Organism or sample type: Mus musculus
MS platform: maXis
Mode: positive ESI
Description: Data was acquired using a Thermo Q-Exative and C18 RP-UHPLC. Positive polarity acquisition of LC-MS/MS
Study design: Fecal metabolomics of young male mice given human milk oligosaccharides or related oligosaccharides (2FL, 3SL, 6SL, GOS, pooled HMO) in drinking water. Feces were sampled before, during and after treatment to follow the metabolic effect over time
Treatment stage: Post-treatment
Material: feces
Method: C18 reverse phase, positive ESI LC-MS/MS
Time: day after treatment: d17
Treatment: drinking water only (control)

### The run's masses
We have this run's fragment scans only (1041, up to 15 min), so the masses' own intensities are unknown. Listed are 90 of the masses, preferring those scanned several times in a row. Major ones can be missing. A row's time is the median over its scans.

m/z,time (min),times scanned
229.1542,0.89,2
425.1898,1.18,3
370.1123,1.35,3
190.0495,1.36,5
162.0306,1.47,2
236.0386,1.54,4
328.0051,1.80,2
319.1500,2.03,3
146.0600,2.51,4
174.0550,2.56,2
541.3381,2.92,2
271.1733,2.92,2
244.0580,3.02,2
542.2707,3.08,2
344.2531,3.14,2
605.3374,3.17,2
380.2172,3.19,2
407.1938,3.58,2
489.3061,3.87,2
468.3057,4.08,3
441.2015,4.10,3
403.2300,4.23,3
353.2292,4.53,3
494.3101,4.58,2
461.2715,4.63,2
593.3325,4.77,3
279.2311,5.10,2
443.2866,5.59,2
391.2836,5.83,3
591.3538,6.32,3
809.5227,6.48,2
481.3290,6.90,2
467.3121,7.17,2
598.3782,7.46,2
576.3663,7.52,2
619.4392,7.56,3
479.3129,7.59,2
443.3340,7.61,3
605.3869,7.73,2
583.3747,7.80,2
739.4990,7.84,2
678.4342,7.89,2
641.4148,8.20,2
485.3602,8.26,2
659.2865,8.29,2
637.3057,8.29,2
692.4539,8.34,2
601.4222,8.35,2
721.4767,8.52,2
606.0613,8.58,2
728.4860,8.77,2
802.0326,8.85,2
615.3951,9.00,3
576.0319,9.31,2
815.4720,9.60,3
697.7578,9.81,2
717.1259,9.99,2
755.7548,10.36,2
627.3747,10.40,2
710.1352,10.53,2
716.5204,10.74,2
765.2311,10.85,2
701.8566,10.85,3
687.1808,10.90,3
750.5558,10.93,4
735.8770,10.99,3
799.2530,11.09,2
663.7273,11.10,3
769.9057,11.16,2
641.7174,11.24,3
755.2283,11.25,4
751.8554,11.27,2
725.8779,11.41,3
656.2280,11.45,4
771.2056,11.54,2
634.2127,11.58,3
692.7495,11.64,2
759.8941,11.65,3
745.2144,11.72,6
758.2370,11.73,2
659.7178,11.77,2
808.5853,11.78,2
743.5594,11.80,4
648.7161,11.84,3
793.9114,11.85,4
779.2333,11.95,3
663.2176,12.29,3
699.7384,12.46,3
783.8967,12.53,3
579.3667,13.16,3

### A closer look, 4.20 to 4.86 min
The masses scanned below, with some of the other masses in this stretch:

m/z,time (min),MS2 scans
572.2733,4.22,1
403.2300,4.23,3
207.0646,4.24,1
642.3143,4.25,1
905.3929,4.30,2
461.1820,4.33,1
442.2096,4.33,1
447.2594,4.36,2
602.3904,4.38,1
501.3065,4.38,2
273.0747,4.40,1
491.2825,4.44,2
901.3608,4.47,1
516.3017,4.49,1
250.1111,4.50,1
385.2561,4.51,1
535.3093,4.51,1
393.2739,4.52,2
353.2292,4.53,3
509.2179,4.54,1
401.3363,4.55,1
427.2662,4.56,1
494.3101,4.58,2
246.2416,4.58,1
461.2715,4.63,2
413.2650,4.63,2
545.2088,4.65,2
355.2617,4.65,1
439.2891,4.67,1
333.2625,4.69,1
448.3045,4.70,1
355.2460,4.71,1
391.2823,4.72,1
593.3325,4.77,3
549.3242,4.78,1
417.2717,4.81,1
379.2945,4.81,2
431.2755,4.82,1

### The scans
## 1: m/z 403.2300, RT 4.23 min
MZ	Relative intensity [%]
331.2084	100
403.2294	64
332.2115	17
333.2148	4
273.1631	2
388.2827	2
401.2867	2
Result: Likely formula C18H36O8 ([M+Na]+, ion C18H36NaO8+).
Fragment ions:
m/z 331.2084 C15H32NaO6+
m/z 403.2294 precursor

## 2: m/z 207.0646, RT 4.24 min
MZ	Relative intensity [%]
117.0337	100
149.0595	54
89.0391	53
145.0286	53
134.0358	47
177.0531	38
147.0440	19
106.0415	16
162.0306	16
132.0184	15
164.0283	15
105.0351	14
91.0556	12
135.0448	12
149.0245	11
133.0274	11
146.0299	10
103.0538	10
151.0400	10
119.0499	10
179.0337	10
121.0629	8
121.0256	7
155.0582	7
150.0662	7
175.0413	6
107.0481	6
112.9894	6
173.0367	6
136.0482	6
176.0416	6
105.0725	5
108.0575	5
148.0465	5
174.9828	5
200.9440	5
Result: Level 3: related to the [M+H]+ ion of IsoFerulic acid, COc1ccc(C=CC(=O)O)cc1O, with +C (+12.0000 Da). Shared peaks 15, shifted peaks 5. That gives C11H10O4 ([M+H]+). The link is tentative.
Fragment ions:
m/z 89.0391 C7H5+
m/z 103.0538 C8H7+
m/z 107.0481 C7H7O+
m/z 117.0337 C8H5O+
m/z 119.0499 C8H7O+
m/z 135.0448 C8H7O2+
m/z 145.0286 C9H5O2+
m/z 147.0440 C9H7O2+
m/z 149.0595 C9H9O2+

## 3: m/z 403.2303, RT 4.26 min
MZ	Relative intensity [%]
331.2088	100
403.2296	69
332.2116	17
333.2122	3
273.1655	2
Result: Likely formula C18H36O8 ([M+Na]+, ion C18H36NaO8+).

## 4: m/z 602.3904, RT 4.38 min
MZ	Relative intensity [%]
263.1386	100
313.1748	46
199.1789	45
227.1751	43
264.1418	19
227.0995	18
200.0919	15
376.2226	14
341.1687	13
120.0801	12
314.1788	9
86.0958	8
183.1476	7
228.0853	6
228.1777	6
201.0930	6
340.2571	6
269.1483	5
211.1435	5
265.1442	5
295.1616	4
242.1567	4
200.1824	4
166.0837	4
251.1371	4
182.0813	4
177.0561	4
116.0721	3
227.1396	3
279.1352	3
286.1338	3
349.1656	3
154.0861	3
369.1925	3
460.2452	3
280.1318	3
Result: Likely formula C32H51N5O6 ([M+H]+, ion C32H52N5O6+).
Fragment ions:
m/z 86.0958 C5H12N+
m/z 120.0801 C8H10N+
m/z 211.1435 C11H19N2O2+
m/z 227.0995 C5H15N4O6+
m/z 227.1751 C12H23N2O2+
m/z 263.1386 C14H19N2O3+
m/z 269.1483 C13H21N2O4+
m/z 295.1616 C10H23N4O6+
m/z 313.1748 C15H25N2O5+
m/z 341.1687 C16H25N2O6+
m/z 376.2226 C20H30N3O4+

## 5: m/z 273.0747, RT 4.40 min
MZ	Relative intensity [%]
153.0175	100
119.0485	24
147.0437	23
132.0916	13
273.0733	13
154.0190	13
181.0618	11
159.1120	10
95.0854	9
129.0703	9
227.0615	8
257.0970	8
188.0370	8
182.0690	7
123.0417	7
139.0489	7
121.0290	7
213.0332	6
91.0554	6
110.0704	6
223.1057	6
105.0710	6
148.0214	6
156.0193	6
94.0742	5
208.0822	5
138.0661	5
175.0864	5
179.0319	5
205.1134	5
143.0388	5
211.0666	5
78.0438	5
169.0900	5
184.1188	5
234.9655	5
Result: The ion is C15H13O5+.
Fragment ions:
m/z 91.0554 C7H7+
m/z 105.0710 C8H9+
m/z 119.0485 C8H7O+
m/z 121.0290 C7H5O2+
m/z 129.0703 C10H9+
m/z 147.0437 C9H7O2+
m/z 153.0175 C7H5O4+
m/z 273.0733 precursor

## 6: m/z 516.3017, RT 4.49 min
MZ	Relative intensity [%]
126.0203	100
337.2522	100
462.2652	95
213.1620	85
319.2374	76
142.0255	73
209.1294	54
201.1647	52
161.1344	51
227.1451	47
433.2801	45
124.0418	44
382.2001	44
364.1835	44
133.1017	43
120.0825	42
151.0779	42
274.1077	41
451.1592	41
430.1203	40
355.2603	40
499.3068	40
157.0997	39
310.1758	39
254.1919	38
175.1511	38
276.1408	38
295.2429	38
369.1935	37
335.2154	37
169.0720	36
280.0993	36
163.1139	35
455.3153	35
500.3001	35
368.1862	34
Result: Tentative composition C26H46NO7S+.
Fragment ions:
m/z 124.0418 C3H10NO2S+
m/z 133.1017 C10H13+
m/z 151.0779 C6H15O2S+
m/z 161.1344 C9H21S+
m/z 163.1139 C8H19OS+
m/z 169.0720 C5H13O6+
m/z 175.1511 C10H23S+
m/z 201.1647 C15H21+
m/z 213.1620 C16H21+
m/z 227.1451 C13H23OS+
m/z 274.1077 C15H16NO4+
m/z 276.1408 C16H22NOS+
m/z 280.0993 C14H18NO3S+
m/z 295.2429 C19H35S+
m/z 337.2522 C24H33O+
m/z 355.2603 C24H35O2+
m/z 462.2652 C26H40NO4S+

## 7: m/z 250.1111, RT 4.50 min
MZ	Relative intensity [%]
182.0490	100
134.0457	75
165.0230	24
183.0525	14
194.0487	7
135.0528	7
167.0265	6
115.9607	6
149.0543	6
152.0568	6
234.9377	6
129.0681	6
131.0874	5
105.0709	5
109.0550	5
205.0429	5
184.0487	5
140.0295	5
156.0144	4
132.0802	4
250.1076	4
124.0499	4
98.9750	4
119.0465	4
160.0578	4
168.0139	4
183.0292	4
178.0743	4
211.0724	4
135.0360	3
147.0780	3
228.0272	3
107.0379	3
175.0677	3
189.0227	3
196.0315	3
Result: Likely formula C11H15N5S ([M+H]+, ion C11H16N5S+).
Possible structures for C11H15N5S [M+H]+ (probability):
N-(3-methylbut-2-enyl)-2-methylsulfanyl-7H-purin-6-amine, CSc1nc(NCC=C(C)C)c2[nH]cnc2n1, p=0.34
none of these, p=0.66
Fragment ions:
m/z 105.0709 C8H9+
m/z 132.0802 C9H10N+
m/z 134.0457 C5H4N5+
m/z 165.0230 C6H5N4S+
m/z 182.0490 C6H8N5S+
m/z 194.0487 C7H8N5S+

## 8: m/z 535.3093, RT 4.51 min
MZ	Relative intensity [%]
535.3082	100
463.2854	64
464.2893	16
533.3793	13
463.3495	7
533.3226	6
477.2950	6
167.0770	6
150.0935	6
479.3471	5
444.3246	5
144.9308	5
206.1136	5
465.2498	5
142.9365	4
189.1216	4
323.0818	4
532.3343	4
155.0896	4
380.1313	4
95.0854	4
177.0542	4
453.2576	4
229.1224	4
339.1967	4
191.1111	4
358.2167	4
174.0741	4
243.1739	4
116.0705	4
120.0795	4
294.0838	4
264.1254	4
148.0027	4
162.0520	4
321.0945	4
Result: By mass alone: 116.0705 C5H10NO2+, 95.0854 C7H11+. Formula: undetermined. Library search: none.

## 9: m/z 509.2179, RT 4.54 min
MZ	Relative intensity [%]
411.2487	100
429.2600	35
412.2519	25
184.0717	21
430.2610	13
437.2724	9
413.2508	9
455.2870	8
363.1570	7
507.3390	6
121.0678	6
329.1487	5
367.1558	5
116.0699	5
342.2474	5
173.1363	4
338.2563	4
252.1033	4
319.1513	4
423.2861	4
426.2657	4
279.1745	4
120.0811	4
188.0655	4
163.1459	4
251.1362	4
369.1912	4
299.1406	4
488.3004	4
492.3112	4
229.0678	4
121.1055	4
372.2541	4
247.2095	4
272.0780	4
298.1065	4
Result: Likely formula C24H38O8S ([M+Na]+, ion C24H38NaO8S+). Class: Steroids and steroid derivatives.
Fragment ions:
m/z 121.0678 C5H13OS+
m/z 173.1363 C10H21S+
m/z 411.2487 C24H36NaO4+
m/z 429.2600 C24H38NaO5+

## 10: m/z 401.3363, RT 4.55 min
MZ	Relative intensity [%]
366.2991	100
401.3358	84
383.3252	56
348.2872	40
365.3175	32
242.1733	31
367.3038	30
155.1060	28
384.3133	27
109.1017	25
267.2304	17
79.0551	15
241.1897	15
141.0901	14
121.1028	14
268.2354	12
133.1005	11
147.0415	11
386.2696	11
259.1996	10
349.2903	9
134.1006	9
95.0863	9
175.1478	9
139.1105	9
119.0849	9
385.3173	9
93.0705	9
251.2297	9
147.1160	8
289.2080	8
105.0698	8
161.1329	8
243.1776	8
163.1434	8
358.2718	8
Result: Likely formula C22H44N2O4 ([M+H]+, ion C22H45N2O4+).
Fragment ions:
m/z 79.0551 C6H7+
m/z 93.0705 C7H9+
m/z 95.0863 C7H11+
m/z 105.0698 C8H9+
m/z 109.1017 C8H13+
m/z 119.0849 C9H11+
m/z 133.1005 C10H13+
m/z 139.1105 C9H15O+
m/z 141.0901 C8H13O2+
m/z 147.1160 C11H15+
m/z 155.1060 C9H15O2+
m/z 161.1329 C12H17+
m/z 163.1434 C7H19N2O2+
m/z 175.1478 C13H19+
m/z 241.1897 C13H25N2O2+
m/z 242.1733 C13H24NO3+
m/z 259.1996 C13H27N2O3+
m/z 267.2304 C17H31O2+
m/z 348.2872 C22H38NO2+
m/z 365.3175 C22H41N2O2+
m/z 366.2991 C22H40NO3+
m/z 383.3252 C22H43N2O3+
m/z 384.3133 C22H42NO4+
m/z 401.3358 precursor

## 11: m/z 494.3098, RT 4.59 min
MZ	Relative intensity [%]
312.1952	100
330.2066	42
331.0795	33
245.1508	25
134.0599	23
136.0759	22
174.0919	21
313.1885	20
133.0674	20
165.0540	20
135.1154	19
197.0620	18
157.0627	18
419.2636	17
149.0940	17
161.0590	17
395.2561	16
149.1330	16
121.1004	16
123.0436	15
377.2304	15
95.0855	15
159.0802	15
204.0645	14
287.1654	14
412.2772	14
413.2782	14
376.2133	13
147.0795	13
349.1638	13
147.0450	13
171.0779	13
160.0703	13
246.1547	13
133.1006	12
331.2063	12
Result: Tentative composition C27H44NO7+. A better scan would help confirm this.
Fragment ions:
m/z 95.0855 C7H11+
m/z 121.1004 C9H13+
m/z 123.0436 C7H7O2+
m/z 133.1006 C10H13+
m/z 134.0599 C8H8NO+
m/z 135.1154 C10H15+
m/z 136.0759 C8H10NO+
m/z 147.0450 C9H7O2+
m/z 147.0795 C10H11O+
m/z 149.1330 C11H17+
m/z 159.0802 C11H11O+
m/z 161.0590 C10H9O2+
m/z 165.0540 C9H9O3+
m/z 174.0919 C11H12NO+
m/z 204.0645 C11H10NO3+
m/z 287.1654 C18H23O3+
m/z 330.2066 C20H28NO3+
m/z 331.2063 C24H27O+
m/z 349.1638 C19H25O6+
m/z 376.2133 C21H30NO5+
m/z 377.2304 C22H33O5+
m/z 395.2561 C26H35O3+

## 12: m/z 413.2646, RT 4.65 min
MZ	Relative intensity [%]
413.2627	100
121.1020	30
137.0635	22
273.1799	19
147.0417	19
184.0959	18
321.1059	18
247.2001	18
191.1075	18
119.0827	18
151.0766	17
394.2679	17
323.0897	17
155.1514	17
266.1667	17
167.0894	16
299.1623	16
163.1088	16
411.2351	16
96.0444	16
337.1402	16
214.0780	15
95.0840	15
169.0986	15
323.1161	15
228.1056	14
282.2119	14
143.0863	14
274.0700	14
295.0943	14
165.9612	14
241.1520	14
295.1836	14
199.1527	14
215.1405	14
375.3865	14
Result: Tentative composition C24H38NaO4+. A better scan would help confirm this. Some main peaks are unassigned, so the spectrum may be mixed.

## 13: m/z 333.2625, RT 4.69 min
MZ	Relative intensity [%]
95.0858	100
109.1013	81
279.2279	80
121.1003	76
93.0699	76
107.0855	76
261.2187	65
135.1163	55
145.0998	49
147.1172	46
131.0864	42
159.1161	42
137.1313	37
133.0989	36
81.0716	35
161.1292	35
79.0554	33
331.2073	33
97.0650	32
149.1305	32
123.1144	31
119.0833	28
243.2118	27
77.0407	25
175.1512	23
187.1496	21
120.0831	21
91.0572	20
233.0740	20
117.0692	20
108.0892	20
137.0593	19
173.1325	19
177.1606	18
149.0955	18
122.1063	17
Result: Tentatively 9,10,11-trihydroxyoctadecanoic acid, CCCCCCCC(O)C(O)C(O)CCCCCCCC(=O)O or a related isomer (C18H36O5, [M+H]+). Class: Fatty Acyls.
Fragment ions:
m/z 79.0554 C6H7+
m/z 93.0699 C7H9+
m/z 95.0858 C7H11+
m/z 97.0650 C6H9O+
m/z 107.0855 C8H11+
m/z 109.1013 C8H13+
m/z 117.0692 C9H9+
m/z 121.1003 C9H13+
m/z 131.0864 C10H11+
m/z 135.1163 C10H15+
m/z 137.0593 C8H9O2+
m/z 137.1313 C10H17+
m/z 145.0998 C11H13+
m/z 147.1172 C11H15+
m/z 149.0955 C10H13O+
m/z 159.1161 C12H15+
m/z 173.1325 C13H17+
m/z 243.2118 C18H27+

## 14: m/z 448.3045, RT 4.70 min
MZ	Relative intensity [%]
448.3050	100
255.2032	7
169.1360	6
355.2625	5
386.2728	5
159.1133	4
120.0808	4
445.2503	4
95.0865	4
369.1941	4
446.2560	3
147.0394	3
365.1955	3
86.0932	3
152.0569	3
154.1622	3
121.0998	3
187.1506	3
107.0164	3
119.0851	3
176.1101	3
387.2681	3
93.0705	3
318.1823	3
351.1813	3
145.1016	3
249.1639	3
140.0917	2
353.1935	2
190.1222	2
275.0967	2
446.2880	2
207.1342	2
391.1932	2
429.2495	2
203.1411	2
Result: Tentative composition C26H42NO5+.

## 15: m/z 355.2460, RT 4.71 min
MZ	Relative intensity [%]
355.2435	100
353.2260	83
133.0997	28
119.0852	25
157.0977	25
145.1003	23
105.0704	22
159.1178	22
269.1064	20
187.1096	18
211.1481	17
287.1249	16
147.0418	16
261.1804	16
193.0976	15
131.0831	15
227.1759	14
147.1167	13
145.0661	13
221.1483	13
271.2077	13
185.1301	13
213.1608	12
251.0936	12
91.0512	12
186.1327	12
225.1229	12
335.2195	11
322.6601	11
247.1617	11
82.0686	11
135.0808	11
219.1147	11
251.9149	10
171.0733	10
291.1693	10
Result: Appears at about the same time as scan 13, and the two masses fit one molecule, C18H36O5, as [M+H]+ there and [M+Na]+ here. Going by this scan only: By mass alone: 159.1178 C12H15+, 147.1167 C11H15+, 119.0852 C9H11+, 105.0704 C8H9+. Formula: undetermined. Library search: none.

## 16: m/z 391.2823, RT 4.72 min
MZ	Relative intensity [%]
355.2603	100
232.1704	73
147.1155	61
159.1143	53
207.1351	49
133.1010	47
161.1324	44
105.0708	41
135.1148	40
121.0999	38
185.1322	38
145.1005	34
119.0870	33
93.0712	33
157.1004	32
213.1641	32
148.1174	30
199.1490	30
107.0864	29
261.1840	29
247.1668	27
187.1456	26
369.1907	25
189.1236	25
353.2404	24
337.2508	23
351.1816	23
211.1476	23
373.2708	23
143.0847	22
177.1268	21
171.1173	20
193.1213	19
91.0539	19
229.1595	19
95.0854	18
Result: The ion is C24H39O4+. A better scan would help confirm this.
Possible structures (probability):
7alpha-hydroxy-3-oxo-5beta-cholan-24-oate, CC(CCC(=O)O)C1CCC2C3C(O)CC4CC(=O)CCC4(C)C3CCC12C as [M+H]+, p=0.14
3alpha,12alpha-Dihydroxy-5beta-chol-7-en-24-oic Acid, CC(CCC(=O)O)C1CCC2C3=CCC4CC(O)CCC4(C)C3CC(O)C21C as [M+H]+, p=0.08
CC(CCC(=O)O)C1CCC2C3C(O)CC4CC(O)CCC4(C)C3C(O)CC12C as [M+H-H2O]+, p=0.06
Cygnocholic acid, CC(CCC(=O)O)C1CC(O)C2C3C(O)CC4CC(O)CCC4(C)C3CCC12C as [M+H-H2O]+, p=0.03
avicholic acid, CC(CCC(=O)O)C1C(O)CC2C3C(O)CC4CC(O)CCC4(C)C3CCC21C as [M+H-H2O]+, p=0.03
none of these, p=0.66
Fragment ions:
m/z 91.0539 C7H7+
m/z 93.0712 C7H9+
m/z 95.0854 C7H11+
m/z 105.0708 C8H9+
m/z 107.0864 C8H11+
m/z 121.0999 C9H13+
m/z 133.1010 C10H13+
m/z 143.0847 C11H11+
m/z 145.1005 C11H13+
m/z 147.1155 C11H15+
m/z 157.1004 C12H13+
m/z 161.1324 C12H17+
m/z 171.1173 C13H15+
m/z 177.1268 C12H17O+
m/z 185.1322 C14H17+
m/z 193.1213 C12H17O2+
m/z 199.1490 C15H19+
m/z 211.1476 C16H19+
m/z 213.1641 C16H21+
m/z 229.1595 C16H21O+
m/z 261.1840 C17H25O2+
m/z 337.2508 C24H33O+
m/z 355.2603 C24H35O2+
m/z 373.2708 C24H37O3+

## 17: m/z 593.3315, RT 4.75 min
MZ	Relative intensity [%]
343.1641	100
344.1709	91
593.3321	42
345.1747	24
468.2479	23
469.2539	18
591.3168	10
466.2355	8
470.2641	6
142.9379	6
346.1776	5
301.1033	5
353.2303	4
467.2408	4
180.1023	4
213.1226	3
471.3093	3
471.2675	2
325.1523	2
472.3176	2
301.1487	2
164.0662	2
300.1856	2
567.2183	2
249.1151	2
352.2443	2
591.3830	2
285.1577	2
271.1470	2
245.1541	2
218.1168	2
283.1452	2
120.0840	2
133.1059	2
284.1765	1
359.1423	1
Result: Likely formula C33H44N4O6 ([M+H]+, ion C33H45N4O6+).
Possible structures for C33H44N4O6 [M+H]+ (probability):
CCC1=C(C)C(=O)NC1CC1=NC(=Cc2[nH]c(CC3NC(=O)C(CC)C3C)c(C)c2CCC(=O)O)C(CCC(=O)O)=C1C (in silico), p=0.12
CCC=C(C)C(Cc1[nH]c(C=C2N=C(CC3NC(=O)C(C)=C3CC)C(C)=C2CCC(=O)O)c(CCC(=O)O)c1C)NC=O, p=0.04
none of these, p=0.84
Fragment ions:
m/z 301.1033 C24H13+
m/z 343.1641 C19H23N2O4+
m/z 353.2303 C20H33O5+
m/z 468.2479 C26H34N3O5+
m/z 470.2641 C26H36N3O5+
m/z 593.3321 precursor

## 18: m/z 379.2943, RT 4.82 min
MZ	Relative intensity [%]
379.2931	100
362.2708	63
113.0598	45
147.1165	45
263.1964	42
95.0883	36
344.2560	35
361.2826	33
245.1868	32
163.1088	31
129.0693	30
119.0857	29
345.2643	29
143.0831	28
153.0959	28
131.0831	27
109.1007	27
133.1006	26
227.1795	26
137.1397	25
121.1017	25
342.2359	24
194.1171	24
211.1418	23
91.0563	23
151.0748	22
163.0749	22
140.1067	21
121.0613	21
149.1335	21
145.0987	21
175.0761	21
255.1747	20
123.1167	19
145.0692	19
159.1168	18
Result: Tentative composition C22H39N2O3+. A better scan would help confirm this.
Fragment ions:
m/z 109.1007 C8H13+
m/z 113.0598 C6H9O2+
m/z 119.0857 C9H11+
m/z 121.0613 C3H9N2O3+
m/z 121.1017 C9H13+
m/z 123.1167 C9H15+
m/z 129.0693 C10H9+
m/z 133.1006 C10H13+
m/z 140.1067 C8H14NO+
m/z 147.1165 C11H15+
m/z 149.1335 C11H17+
m/z 151.0748 C9H11O2+
m/z 159.1168 C12H15+
m/z 163.0749 C10H11O2+
m/z 163.1088 C6H15N2O3+
m/z 175.0761 C11H11O2+
m/z 194.1171 C11H16NO2+
m/z 245.1868 C12H25N2O3+
m/z 344.2560 C22H34NO2+
m/z 361.2826 C22H37N2O2+
m/z 362.2708 C22H36NO3+
m/z 379.2931 precursor

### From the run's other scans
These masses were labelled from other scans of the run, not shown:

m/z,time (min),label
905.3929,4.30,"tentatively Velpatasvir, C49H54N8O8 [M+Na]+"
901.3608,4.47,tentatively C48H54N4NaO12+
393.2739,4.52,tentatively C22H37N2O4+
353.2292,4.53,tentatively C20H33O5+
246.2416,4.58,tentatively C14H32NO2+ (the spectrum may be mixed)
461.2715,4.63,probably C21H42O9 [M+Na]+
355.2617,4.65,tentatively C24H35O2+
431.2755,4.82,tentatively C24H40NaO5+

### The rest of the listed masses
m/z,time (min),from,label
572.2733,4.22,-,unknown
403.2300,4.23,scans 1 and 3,probably C18H36O8 [M+Na]+
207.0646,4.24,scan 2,probably C11H10O4 [M+H]+
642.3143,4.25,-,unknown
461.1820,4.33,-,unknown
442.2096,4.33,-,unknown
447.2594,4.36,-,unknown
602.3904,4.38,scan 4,probably C32H51N5O6 [M+H]+
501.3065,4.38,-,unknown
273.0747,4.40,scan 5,C15H13O5+
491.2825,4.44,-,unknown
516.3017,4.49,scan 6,tentatively C26H46NO7S+
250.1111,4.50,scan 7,probably C11H15N5S [M+H]+
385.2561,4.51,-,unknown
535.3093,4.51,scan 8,unknown
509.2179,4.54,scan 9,probably C24H38O8S [M+Na]+
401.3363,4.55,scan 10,probably C22H44N2O4 [M+H]+
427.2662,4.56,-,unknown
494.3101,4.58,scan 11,tentatively C27H44NO7+
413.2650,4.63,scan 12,tentatively C24H38NaO4+ (the spectrum may be mixed)
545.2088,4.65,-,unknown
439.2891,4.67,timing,probably [M+H]+ of the molecule that gives 461.2715 (C21H42O9)
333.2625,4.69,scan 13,"tentatively 9,10,11-trihydroxyoctadecanoic acid or an isomer, C18H36O5 [M+H]+"
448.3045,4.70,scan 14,tentatively C26H42NO5+
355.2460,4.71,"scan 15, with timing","probably [M+Na]+ of the molecule that gives 333.2625 (tentatively 9,10,11-trihydroxyoctadecanoic acid or an isomer)"
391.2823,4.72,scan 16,probably C24H39O4+
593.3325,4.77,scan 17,probably C33H44N4O6 [M+H]+
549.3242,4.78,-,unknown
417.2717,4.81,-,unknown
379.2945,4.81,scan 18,tentatively C22H39N2O3+

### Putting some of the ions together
- At 4.63 min, 2 masses probably come from one molecule, C21H42O9: 461.2715 [M+Na]+ and 439.2891 [M+H]+.
- At 4.69 min, 2 masses probably come from one molecule, tentatively 9,10,11-trihydroxyoctadecanoic acid or an isomer (C18H36O5): 333.2625 [M+H]+ and 355.2460 [M+Na]+.